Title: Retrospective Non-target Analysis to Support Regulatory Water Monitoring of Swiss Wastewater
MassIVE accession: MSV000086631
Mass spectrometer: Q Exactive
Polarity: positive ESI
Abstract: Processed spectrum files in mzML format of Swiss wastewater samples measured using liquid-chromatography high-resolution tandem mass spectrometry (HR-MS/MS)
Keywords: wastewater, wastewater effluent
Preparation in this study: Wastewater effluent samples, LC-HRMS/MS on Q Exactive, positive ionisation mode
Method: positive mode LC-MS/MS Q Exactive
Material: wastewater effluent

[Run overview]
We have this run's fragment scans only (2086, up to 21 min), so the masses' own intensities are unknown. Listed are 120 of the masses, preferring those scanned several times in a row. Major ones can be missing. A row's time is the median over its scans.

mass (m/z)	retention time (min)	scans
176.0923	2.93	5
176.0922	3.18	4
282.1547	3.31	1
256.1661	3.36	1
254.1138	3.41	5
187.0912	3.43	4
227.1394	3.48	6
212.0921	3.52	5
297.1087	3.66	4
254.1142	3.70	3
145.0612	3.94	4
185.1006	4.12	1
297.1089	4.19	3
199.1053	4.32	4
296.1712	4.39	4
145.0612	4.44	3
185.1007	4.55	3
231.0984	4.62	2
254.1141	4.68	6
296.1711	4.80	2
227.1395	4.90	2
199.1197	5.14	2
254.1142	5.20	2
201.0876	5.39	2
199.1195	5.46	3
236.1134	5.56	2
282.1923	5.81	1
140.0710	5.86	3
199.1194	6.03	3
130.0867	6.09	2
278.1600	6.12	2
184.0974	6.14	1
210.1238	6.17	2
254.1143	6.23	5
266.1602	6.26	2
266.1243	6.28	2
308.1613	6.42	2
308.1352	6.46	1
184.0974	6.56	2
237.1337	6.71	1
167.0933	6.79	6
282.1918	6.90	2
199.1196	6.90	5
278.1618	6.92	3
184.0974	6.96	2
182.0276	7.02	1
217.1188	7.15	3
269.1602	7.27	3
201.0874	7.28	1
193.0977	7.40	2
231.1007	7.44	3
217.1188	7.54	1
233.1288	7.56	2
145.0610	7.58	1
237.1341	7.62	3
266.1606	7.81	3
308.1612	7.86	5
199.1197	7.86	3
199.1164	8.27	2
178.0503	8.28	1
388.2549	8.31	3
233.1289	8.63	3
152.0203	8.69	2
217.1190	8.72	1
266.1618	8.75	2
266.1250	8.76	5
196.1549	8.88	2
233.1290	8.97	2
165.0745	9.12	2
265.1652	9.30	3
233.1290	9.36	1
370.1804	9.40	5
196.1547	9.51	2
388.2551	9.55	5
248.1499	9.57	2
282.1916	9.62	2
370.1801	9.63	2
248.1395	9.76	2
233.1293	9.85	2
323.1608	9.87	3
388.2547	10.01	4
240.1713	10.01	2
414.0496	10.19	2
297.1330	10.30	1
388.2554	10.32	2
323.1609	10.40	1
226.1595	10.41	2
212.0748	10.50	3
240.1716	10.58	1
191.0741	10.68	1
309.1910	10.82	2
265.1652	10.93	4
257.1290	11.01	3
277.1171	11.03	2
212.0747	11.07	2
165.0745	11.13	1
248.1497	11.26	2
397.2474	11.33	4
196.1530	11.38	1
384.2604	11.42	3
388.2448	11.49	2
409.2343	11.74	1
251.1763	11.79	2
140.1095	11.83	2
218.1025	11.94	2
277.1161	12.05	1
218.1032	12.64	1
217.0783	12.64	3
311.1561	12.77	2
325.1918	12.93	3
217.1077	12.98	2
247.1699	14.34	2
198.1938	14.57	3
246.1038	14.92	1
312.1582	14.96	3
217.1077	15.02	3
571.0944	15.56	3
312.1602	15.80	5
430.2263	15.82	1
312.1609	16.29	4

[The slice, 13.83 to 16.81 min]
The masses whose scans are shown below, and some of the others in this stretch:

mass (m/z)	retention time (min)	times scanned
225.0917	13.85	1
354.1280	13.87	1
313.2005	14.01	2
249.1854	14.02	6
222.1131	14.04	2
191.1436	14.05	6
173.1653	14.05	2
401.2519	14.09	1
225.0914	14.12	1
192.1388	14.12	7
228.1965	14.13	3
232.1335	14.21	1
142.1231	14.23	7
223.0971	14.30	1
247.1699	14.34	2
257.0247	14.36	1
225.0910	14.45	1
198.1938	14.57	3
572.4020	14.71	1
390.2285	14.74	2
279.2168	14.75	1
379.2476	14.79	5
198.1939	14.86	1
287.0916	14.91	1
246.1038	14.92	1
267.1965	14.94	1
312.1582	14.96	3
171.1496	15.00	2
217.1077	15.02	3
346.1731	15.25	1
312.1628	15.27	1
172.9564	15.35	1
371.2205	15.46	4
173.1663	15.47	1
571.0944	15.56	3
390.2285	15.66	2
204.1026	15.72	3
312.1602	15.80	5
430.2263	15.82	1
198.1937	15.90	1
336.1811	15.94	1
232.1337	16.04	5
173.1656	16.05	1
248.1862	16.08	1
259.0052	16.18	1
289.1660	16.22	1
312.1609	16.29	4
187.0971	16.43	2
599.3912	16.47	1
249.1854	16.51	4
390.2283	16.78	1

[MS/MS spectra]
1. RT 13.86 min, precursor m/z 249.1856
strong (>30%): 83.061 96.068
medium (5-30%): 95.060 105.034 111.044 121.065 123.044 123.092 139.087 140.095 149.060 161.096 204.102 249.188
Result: Composition C16H25O2+; not identified further. This scan alone may not settle the call.

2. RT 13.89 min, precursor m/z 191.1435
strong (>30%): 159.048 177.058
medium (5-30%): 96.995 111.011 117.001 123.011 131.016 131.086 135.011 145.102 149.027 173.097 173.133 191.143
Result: Best ion formula, uncertain: C13H19O+. Some main peaks are unassigned, so the spectrum may be mixed.

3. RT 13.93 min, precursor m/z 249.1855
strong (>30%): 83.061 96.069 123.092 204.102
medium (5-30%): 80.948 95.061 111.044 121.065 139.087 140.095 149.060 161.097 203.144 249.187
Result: Composition C16H25O2+; not identified further. This scan alone may not settle the call.

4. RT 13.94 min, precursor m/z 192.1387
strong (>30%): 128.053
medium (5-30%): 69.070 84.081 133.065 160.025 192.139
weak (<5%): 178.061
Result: Best ion formula, uncertain: C12H18NO+. Some main peaks are unassigned, so the spectrum may be mixed.

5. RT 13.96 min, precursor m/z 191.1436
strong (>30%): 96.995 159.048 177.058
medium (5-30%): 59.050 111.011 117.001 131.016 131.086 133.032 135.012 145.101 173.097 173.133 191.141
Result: Best ion formula, uncertain: C13H19O+. Some main peaks are unassigned, so the spectrum may be mixed.

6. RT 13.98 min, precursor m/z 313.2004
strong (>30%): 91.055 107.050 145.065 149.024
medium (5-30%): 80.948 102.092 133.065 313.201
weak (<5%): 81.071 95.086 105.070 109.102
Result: Low-mass fragments fit 107.050 C7H7O+, 102.092 C5H12NO+, 91.055 C7H7+. Often a marker: 91.055 (benzyl or tropylium); isomers are possible.

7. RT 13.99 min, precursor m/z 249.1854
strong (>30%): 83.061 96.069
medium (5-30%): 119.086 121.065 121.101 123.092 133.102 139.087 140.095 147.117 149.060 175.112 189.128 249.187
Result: Composition C16H25O2+; not identified further. This scan alone may not settle the call.

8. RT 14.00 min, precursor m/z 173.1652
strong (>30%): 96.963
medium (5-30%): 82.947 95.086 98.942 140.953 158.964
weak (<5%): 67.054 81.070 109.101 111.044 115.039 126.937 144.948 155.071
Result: Ion C9H21N2O+, likely [M+H]+ of C9H20N2O; structure open. Some main peaks are unassigned, so the spectrum may be mixed.

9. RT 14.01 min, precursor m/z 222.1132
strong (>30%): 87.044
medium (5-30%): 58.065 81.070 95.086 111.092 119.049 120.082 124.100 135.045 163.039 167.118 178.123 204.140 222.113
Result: Composition C12H16NO3+; not identified further. Confidence 0.98.
Peaks: 58.065: C3H8N+ (loss of C9H8O3); 81.070: C6H9+ (loss of C6H7NO3); 87.044: C4H7O2+ (loss of C8H9NO); 95.086: C7H11+ (loss of C5H5NO3); 119.049: C8H7O+ (loss of C4H9NO2); 120.082: C8H10N+ (loss of C4H6O3); 135.045: C8H7O2+ (loss of C4H9NO); 163.039: C9H7O3+ (loss of C3H9N); 178.123: C11H16NO+ (loss of CO2); 222.113: C12H16NO3+ precursor

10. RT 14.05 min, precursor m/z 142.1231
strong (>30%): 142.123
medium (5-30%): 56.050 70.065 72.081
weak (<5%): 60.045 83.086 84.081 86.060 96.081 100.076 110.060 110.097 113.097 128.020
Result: Composition C8H16NO+; not identified further. Confidence 1.00.
Peaks: 56.050: C3H6N+ (loss of C5H10O); 60.045: C2H6NO+ (loss of C6H10); 70.065: C4H8N+ (loss of C4H8O); 72.081: C4H10N+ (loss of C4H6O); 83.086: C6H11+ (loss of C2H5NO); 84.081: C5H10N+ (loss of C3H6O); 86.060: C4H8NO+ (loss of C4H8); 96.081: C6H10N+ (loss of C2H6O); 100.076: C5H10NO+ (loss of C3H6); 110.097: C7H12N+ (loss of CH4O); 113.097: C7H13O+ (loss of CH3N); 142.123: C8H16NO+ precursor

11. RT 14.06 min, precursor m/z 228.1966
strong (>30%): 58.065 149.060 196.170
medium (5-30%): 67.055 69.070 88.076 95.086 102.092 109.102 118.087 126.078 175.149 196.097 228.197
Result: Composition C13H26NO2+; not identified further. Confidence 1.00.
Peaks: 58.065: C3H8N+ (loss of C10H18O2); 67.055: C5H7+ (loss of C8H19NO2); 69.070: C5H9+ (loss of C8H17NO2); 88.076: C4H10NO+ (loss of C9H16O); 95.086: C7H11+ (loss of C6H15NO2); 102.092: C5H12NO+ (loss of C8H14O); 109.102: C8H13+ (loss of C5H13NO2); 118.087: C5H12NO2+ (loss of C8H14); 175.149: C13H19+ (loss of 2 H2O + NH3); 196.170: C12H22NO+ (loss of CH4O); 228.197: C13H26NO2+ precursor

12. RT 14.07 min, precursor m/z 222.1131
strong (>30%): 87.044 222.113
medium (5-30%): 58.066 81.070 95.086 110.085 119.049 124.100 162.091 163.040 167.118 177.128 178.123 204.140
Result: Composition C12H16NO3+; not identified further. Confidence 0.98.
Peaks: 58.066: C3H8N+ (loss of C9H8O3); 81.070: C6H9+ (loss of C6H7NO3); 87.044: C4H7O2+ (loss of C8H9NO); 95.086: C7H11+ (loss of C5H5NO3); 119.049: C8H7O+ (loss of C4H9NO2); 163.040: C9H7O3+ (loss of C3H9N); 178.123: C11H16NO+ (loss of CO2); 222.113: C12H16NO3+ precursor

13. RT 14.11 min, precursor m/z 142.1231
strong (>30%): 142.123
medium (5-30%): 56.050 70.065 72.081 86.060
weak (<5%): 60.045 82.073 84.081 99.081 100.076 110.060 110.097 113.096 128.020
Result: Composition C8H16NO+; not identified further. Confidence 1.00.
Peaks: 56.050: C3H6N+ (loss of C5H10O); 60.045: C2H6NO+ (loss of C6H10); 70.065: C4H8N+ (loss of C4H8O); 72.081: C4H10N+ (loss of C4H6O); 84.081: C5H10N+ (loss of C3H6O); 86.060: C4H8NO+ (loss of C4H8); 99.081: C6H11O+ (loss of C2H5N); 100.076: C5H10NO+ (loss of C3H6); 110.097: C7H12N+ (loss of CH4O); 113.096: C7H13O+ (loss of CH3N); 142.123: C8H16NO+ precursor

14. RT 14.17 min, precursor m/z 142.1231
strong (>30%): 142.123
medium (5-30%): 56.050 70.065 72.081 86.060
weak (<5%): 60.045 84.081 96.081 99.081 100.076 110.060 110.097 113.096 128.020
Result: Composition C8H16NO+; not identified further. Confidence 1.00.
Peaks: 56.050: C3H6N+ (loss of C5H10O); 60.045: C2H6NO+ (loss of C6H10); 70.065: C4H8N+ (loss of C4H8O); 72.081: C4H10N+ (loss of C4H6O); 84.081: C5H10N+ (loss of C3H6O); 86.060: C4H8NO+ (loss of C4H8); 96.081: C6H10N+ (loss of C2H6O); 99.081: C6H11O+ (loss of C2H5N); 100.076: C5H10NO+ (loss of C3H6); 110.097: C7H12N+ (loss of CH4O); 113.096: C7H13O+ (loss of CH3N); 142.123: C8H16NO+ precursor

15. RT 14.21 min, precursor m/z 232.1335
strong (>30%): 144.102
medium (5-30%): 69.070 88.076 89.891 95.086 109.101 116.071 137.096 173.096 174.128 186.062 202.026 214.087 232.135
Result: Best ion formula, uncertain: C14H18NO2+. Confidence 0.65.
Peaks: 69.070: C5H9+ (loss of C9H9NO2); 88.076: C4H10NO+ (loss of C10H8O); 95.086: C7H11+ (loss of C7H7NO2); 109.101: C8H13+ (loss of C6H5NO2); 116.071: C5H10NO2+ (loss of C9H8); 137.096: C9H13O+ (loss of C5H5NO); 144.102: C7H14NO2+ (loss of C7H4); 173.096: C12H13O+ (loss of C2H5NO); 174.128: C12H16N+ (loss of C2H2O2); 232.135: C14H18NO2+ precursor

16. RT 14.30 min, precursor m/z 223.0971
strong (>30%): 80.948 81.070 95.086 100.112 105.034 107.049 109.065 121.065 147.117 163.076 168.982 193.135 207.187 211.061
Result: Ion C12H15O4+, likely [M+H]+ of C12H14O4; structure open. Confidence 0.93.
Peaks: 81.070: C6H9+ (loss of C6H6O4); 95.086: C7H11+ (loss of C5H4O4); 105.034: C7H5O+ (loss of C5H10O3); 107.049: C7H7O+ (loss of C5H8O3); 109.065: C7H9O+ (loss of C5H6O3); 121.065: C8H9O+ (loss of C4H6O3); 163.076: C10H11O2+ (loss of C2H4O2)

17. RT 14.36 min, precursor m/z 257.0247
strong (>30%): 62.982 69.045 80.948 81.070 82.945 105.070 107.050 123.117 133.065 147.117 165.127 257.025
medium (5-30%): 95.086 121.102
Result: Low-mass fragments fit 107.050 C7H7O+, 105.070 C8H9+, 69.045 C3H5N2+.

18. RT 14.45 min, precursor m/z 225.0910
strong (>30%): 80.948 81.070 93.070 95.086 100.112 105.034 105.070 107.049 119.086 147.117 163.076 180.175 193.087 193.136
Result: Best ion formula, uncertain: C15H13O2+. The call may need more than this one scan.

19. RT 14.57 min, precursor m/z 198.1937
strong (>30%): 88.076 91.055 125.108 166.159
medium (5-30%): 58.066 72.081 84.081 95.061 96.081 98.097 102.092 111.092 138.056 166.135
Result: Unknown.

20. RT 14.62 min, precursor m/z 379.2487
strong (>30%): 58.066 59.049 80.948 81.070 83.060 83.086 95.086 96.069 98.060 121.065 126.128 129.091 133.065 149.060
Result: Best ion formula, uncertain: C22H35O5+. Confidence 0.66.
Peaks: 59.049: C3H7O+; 81.070: C6H9+; 83.086: C6H11+; 95.086: C7H11+; 121.065: C8H9O+; 129.091: C7H13O2+; 133.065: C9H9O+; 149.060: C9H9O2+

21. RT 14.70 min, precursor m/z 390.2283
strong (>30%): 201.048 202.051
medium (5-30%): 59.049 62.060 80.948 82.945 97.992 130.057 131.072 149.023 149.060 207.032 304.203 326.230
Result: Low-mass fragments fit 149.023 C8H5O3+, 62.060 C2H8NO+, 59.049 C3H7O+.

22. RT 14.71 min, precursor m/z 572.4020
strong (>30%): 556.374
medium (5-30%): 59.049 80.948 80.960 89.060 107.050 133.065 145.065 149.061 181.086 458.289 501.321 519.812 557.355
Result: Low-mass fragments fit 133.065 C9H9O+, 107.050 C7H7O+, 89.060 C4H9O2+, 59.049 C3H7O+.

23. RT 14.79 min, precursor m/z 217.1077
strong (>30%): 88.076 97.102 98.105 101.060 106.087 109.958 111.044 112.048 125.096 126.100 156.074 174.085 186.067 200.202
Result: Best ion formula, uncertain: C10H17O5+. The call may need more than this one scan. Some main peaks are unassigned, so the spectrum may be mixed.

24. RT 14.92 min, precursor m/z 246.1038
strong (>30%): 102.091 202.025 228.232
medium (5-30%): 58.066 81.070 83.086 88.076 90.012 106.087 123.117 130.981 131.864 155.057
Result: Low-mass fragments fit 81.070 C6H9+.

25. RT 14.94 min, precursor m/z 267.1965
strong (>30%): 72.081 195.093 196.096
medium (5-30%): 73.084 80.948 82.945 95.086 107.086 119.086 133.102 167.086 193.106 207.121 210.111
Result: Best ion formula, uncertain: C16H27O3+. This ion alone may not settle the call. Some main peaks are unassigned, so the spectrum may be mixed.

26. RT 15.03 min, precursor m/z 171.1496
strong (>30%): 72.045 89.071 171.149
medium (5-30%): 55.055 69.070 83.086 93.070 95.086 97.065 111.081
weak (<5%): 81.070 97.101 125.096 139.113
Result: [M+H]+ of C9H18N2O; best candidate, uncertain: 3-Cyclohexyl-1,1-dimethylurea, CN(C)C(=O)NC1CCCCC1. Confidence 0.59.
Peaks: 55.055: C4H7+ (loss of C5H12N2O); 69.070: C5H9+ (loss of C4H10N2O); 72.045: C3H6NO+ (loss of C6H13N); 81.070: C6H9+ (loss of C3H10N2O); 83.086: C6H11+ (loss of C3H8N2O); 89.071: C3H9N2O+ (loss of C6H10); 93.070: C7H9+; 95.086: C7H11+ (loss of C2H8N2O); 97.065: C6H9O+ (loss of C3H10N2); 97.101: C7H13+ (loss of C2H6N2O); 111.081: C7H11O+ (loss of C2H8N2); 125.096: C8H13O+ (loss of CH6N2); 171.149: C9H19N2O+ precursor
Possible structures for C9H18N2O [M+H]+ (probability): 0.59 3-Cyclohexyl-1,1-dimethylurea, CN(C)C(=O)NC1CCCCC1; 0.41 something else

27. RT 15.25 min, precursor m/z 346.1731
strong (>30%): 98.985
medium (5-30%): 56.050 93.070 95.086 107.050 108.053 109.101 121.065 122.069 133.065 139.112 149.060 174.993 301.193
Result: Low-mass fragments fit 139.112 C9H15O+, 121.065 C8H9O+, 109.101 C8H13+, 107.050 C7H7O+, 95.086 C7H11+, 56.050 C3H6N+.

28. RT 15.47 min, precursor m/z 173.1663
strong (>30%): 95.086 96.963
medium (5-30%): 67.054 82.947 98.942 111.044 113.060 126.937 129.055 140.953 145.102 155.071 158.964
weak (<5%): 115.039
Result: Not annotated.

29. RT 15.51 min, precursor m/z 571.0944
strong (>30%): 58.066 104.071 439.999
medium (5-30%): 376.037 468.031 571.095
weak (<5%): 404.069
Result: Low-mass fragments fit 104.071 C4H10NO2+, 58.066 C3H8N+.

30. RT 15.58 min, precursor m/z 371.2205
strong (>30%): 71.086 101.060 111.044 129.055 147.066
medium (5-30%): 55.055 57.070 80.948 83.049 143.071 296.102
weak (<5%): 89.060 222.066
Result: Tentative formulas, best first: C16H36O7P+ 0.58; C21H32NaO4+ 0.11. Top candidate: [M+H]+ of C16H35O7P. If C16H36O7P+: assigned ions: 147.066 C6H11O4+, 143.071 C7H11O3+, 129.055 C6H9O3+, 111.044 C6H7O2+, 101.060 C5H9O2+, 89.060 C4H9O2+, 83.049 C5H7O+, 71.086 C5H11+, 57.070 C4H9+, 55.055 C4H7+.

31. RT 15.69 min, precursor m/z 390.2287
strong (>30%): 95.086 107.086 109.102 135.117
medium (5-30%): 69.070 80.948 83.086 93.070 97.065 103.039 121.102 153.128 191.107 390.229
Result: Best ion formula, uncertain: C22H32NO5+. Confidence 0.75.
Peaks: 69.070: C5H9+; 83.086: C6H11+; 93.070: C7H9+; 95.086: C7H11+; 97.065: C6H9O+; 103.039: C4H7O3+; 107.086: C8H11+; 109.102: C8H13+; 121.102: C9H13+; 135.117: C10H15+; 153.128: C10H17O+; 191.107: C12H15O2+ (loss of C10H17NO3); 390.229: C22H32NO5+ precursor

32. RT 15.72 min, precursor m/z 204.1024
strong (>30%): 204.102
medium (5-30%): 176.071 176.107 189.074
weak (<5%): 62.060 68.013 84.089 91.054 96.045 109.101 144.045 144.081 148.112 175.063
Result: Composition C12H14NO2+; not identified further. May be an in-source fragment. Confidence 1.00.
Peaks: 62.060: C2H8NO+ (loss of C10H6O); 68.013: C3H2NO+ (loss of C9H12O); 91.054: C7H7+ (loss of C5H7NO2); 96.045: C5H6NO+ (loss of C7H8O); 144.045: C9H6NO+ (loss of C3H8O); 144.081: C10H10N+ (loss of C2H4O2); 148.112: C10H14N+ (loss of C2O2); 175.063: C10H9NO2+•; 176.071: C10H10NO2+ (loss of C2H4); 176.107: C11H14NO+ (loss of CO); 204.102: C12H14NO2+ precursor

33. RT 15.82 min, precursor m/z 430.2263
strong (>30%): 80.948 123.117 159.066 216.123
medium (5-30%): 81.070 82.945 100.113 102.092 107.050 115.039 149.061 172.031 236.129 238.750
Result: Low-mass fragments fit 159.066 C7H11O4+, 123.117 C9H15+, 115.039 C5H7O3+, 107.050 C7H7O+, 102.092 C5H12NO+, 100.113 C6H14N+, 81.070 C6H9+.

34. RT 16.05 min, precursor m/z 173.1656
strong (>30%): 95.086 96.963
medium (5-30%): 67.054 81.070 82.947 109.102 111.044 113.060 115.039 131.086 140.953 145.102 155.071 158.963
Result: Ion C9H21N2O+, likely [M+H]+ of C9H20N2O; structure open.

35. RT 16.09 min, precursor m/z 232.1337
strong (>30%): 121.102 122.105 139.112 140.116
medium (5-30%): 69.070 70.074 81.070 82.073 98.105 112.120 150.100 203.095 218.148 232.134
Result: Composition C14H18NO2+; not identified further. This scan alone may not settle the call. Some main peaks are unassigned, so the spectrum may be mixed.

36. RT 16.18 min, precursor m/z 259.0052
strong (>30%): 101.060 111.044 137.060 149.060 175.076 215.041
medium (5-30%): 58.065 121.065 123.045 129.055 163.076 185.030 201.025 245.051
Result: Low-mass fragments fit 58.065 C3H8N+.

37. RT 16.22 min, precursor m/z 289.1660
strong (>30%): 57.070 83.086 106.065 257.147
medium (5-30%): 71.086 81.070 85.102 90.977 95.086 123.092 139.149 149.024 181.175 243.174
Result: Low-mass fragments fit 139.149 C10H19+, 123.092 C7H11N2+, 106.065 C7H8N+, 95.086 C7H11+, 85.102 C6H13+, 83.086 C6H11+, 81.070 C6H9+, 71.086 C5H11+, 57.070 C4H9+.

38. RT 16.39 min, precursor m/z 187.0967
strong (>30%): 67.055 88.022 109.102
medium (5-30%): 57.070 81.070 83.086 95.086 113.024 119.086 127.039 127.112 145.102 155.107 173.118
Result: Ion C9H15O4+, likely [M+H]+ of C9H14O4; structure open. Confidence 0.88.
Peaks: 57.070: C4H9+ (loss of C5H6O4); 67.055: C5H7+ (loss of C4H8O4); 81.070: C6H9+ (loss of C3H6O4); 83.086: C6H11+ (loss of C3H4O4); 95.086: C7H11+ (loss of C2H4O4); 109.102: C8H13+ (loss of CH2O4); 113.024: C5H5O3+ (loss of C4H10O); 127.039: C6H7O3+ (loss of C3H8O)

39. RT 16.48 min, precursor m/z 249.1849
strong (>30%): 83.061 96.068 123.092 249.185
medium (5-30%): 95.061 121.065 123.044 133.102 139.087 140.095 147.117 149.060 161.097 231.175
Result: Tentative formulas, best first: C11H26ClN4+ 0.13. Mass differences fit H2O to 231.175. Low-mass fragments fit 147.117 C11H15+, 133.102 C10H13+, 123.044 C7H7O2+, 121.065 C8H9O+.

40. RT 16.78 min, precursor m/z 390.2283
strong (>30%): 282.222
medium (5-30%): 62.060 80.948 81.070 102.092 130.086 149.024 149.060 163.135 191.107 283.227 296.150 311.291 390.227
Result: Tentative formulas, best first: C22H32NO5+ 0.40. Low-mass fragments fit 149.024 C8H5O3+, 130.086 C6H12NO2+, 102.092 C5H12NO+, 81.070 C6H9+, 62.060 C2H8NO+.

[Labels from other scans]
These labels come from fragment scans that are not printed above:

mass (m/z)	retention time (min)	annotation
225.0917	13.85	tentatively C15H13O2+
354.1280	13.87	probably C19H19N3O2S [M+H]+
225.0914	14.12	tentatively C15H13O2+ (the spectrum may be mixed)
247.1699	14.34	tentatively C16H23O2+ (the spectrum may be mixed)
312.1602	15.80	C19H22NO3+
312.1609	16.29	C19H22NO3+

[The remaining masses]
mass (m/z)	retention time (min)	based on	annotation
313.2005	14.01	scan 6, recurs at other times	no label (perhaps background, or a peak's tail)
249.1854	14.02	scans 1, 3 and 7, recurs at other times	probably C16H25O2+ (perhaps background, or a peak's tail)
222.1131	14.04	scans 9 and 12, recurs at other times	C12H16NO3+ (perhaps background, or a peak's tail)
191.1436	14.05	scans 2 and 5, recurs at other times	tentatively C13H19O+ (the spectrum may be mixed) (perhaps background, or a peak's tail)
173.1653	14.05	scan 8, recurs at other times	probably C9H20N2O [M+H]+ (the spectrum may be mixed) (perhaps background, or a peak's tail)
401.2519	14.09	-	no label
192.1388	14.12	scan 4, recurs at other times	tentatively C12H18NO+ (the spectrum may be mixed) (perhaps background, or a peak's tail)
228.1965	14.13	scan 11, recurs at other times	C13H26NO2+ (perhaps background, or a peak's tail)
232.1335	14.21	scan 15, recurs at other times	tentatively C14H18NO2+ (perhaps background, or a peak's tail)
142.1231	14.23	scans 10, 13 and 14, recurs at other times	C8H16NO+ (perhaps background, or a peak's tail)
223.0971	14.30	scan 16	probably C12H14O4 [M+H]+
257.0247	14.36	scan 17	no label
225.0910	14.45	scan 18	tentatively C15H13O2+
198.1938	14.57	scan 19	no label
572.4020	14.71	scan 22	no label
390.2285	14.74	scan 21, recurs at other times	no label (perhaps background, or a peak's tail)
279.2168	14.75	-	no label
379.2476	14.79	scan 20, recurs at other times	tentatively C22H35O5+ (perhaps background, or a peak's tail)
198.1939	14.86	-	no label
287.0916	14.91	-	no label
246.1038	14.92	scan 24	no label
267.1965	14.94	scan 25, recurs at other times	tentatively C16H27O3+ (the spectrum may be mixed) (perhaps background, or a peak's tail)
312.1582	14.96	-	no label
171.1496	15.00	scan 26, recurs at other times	tentatively 3-Cyclohexyl-1,1-dimethylurea, C9H18N2O [M+H]+ (perhaps background, or a peak's tail)
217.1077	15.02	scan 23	tentatively C10H17O5+ (the spectrum may be mixed)
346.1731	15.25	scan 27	no label
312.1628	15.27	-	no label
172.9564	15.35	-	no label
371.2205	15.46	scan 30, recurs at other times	no label (perhaps background, or a peak's tail)
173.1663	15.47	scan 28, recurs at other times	no label (perhaps background, or a peak's tail)
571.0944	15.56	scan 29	no label
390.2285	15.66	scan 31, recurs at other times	tentatively C22H32NO5+ (perhaps background, or a peak's tail)
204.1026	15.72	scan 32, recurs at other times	C12H14NO2+ (perhaps background, or a peak's tail)
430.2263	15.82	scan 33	no label
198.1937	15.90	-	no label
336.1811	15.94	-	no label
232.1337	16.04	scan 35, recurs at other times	probably C14H18NO2+ (the spectrum may be mixed) (perhaps background, or a peak's tail)
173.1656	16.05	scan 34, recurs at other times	probably C9H20N2O [M+H]+ (perhaps background, or a peak's tail)
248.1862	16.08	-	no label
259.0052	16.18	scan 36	no label
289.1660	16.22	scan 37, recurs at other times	no label (perhaps background, or a peak's tail)
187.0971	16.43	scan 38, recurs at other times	probably C9H14O4 [M+H]+ (perhaps background, or a peak's tail)
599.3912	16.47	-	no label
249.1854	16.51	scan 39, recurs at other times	no label (perhaps background, or a peak's tail)
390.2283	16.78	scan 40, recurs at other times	no label (perhaps background, or a peak's tail)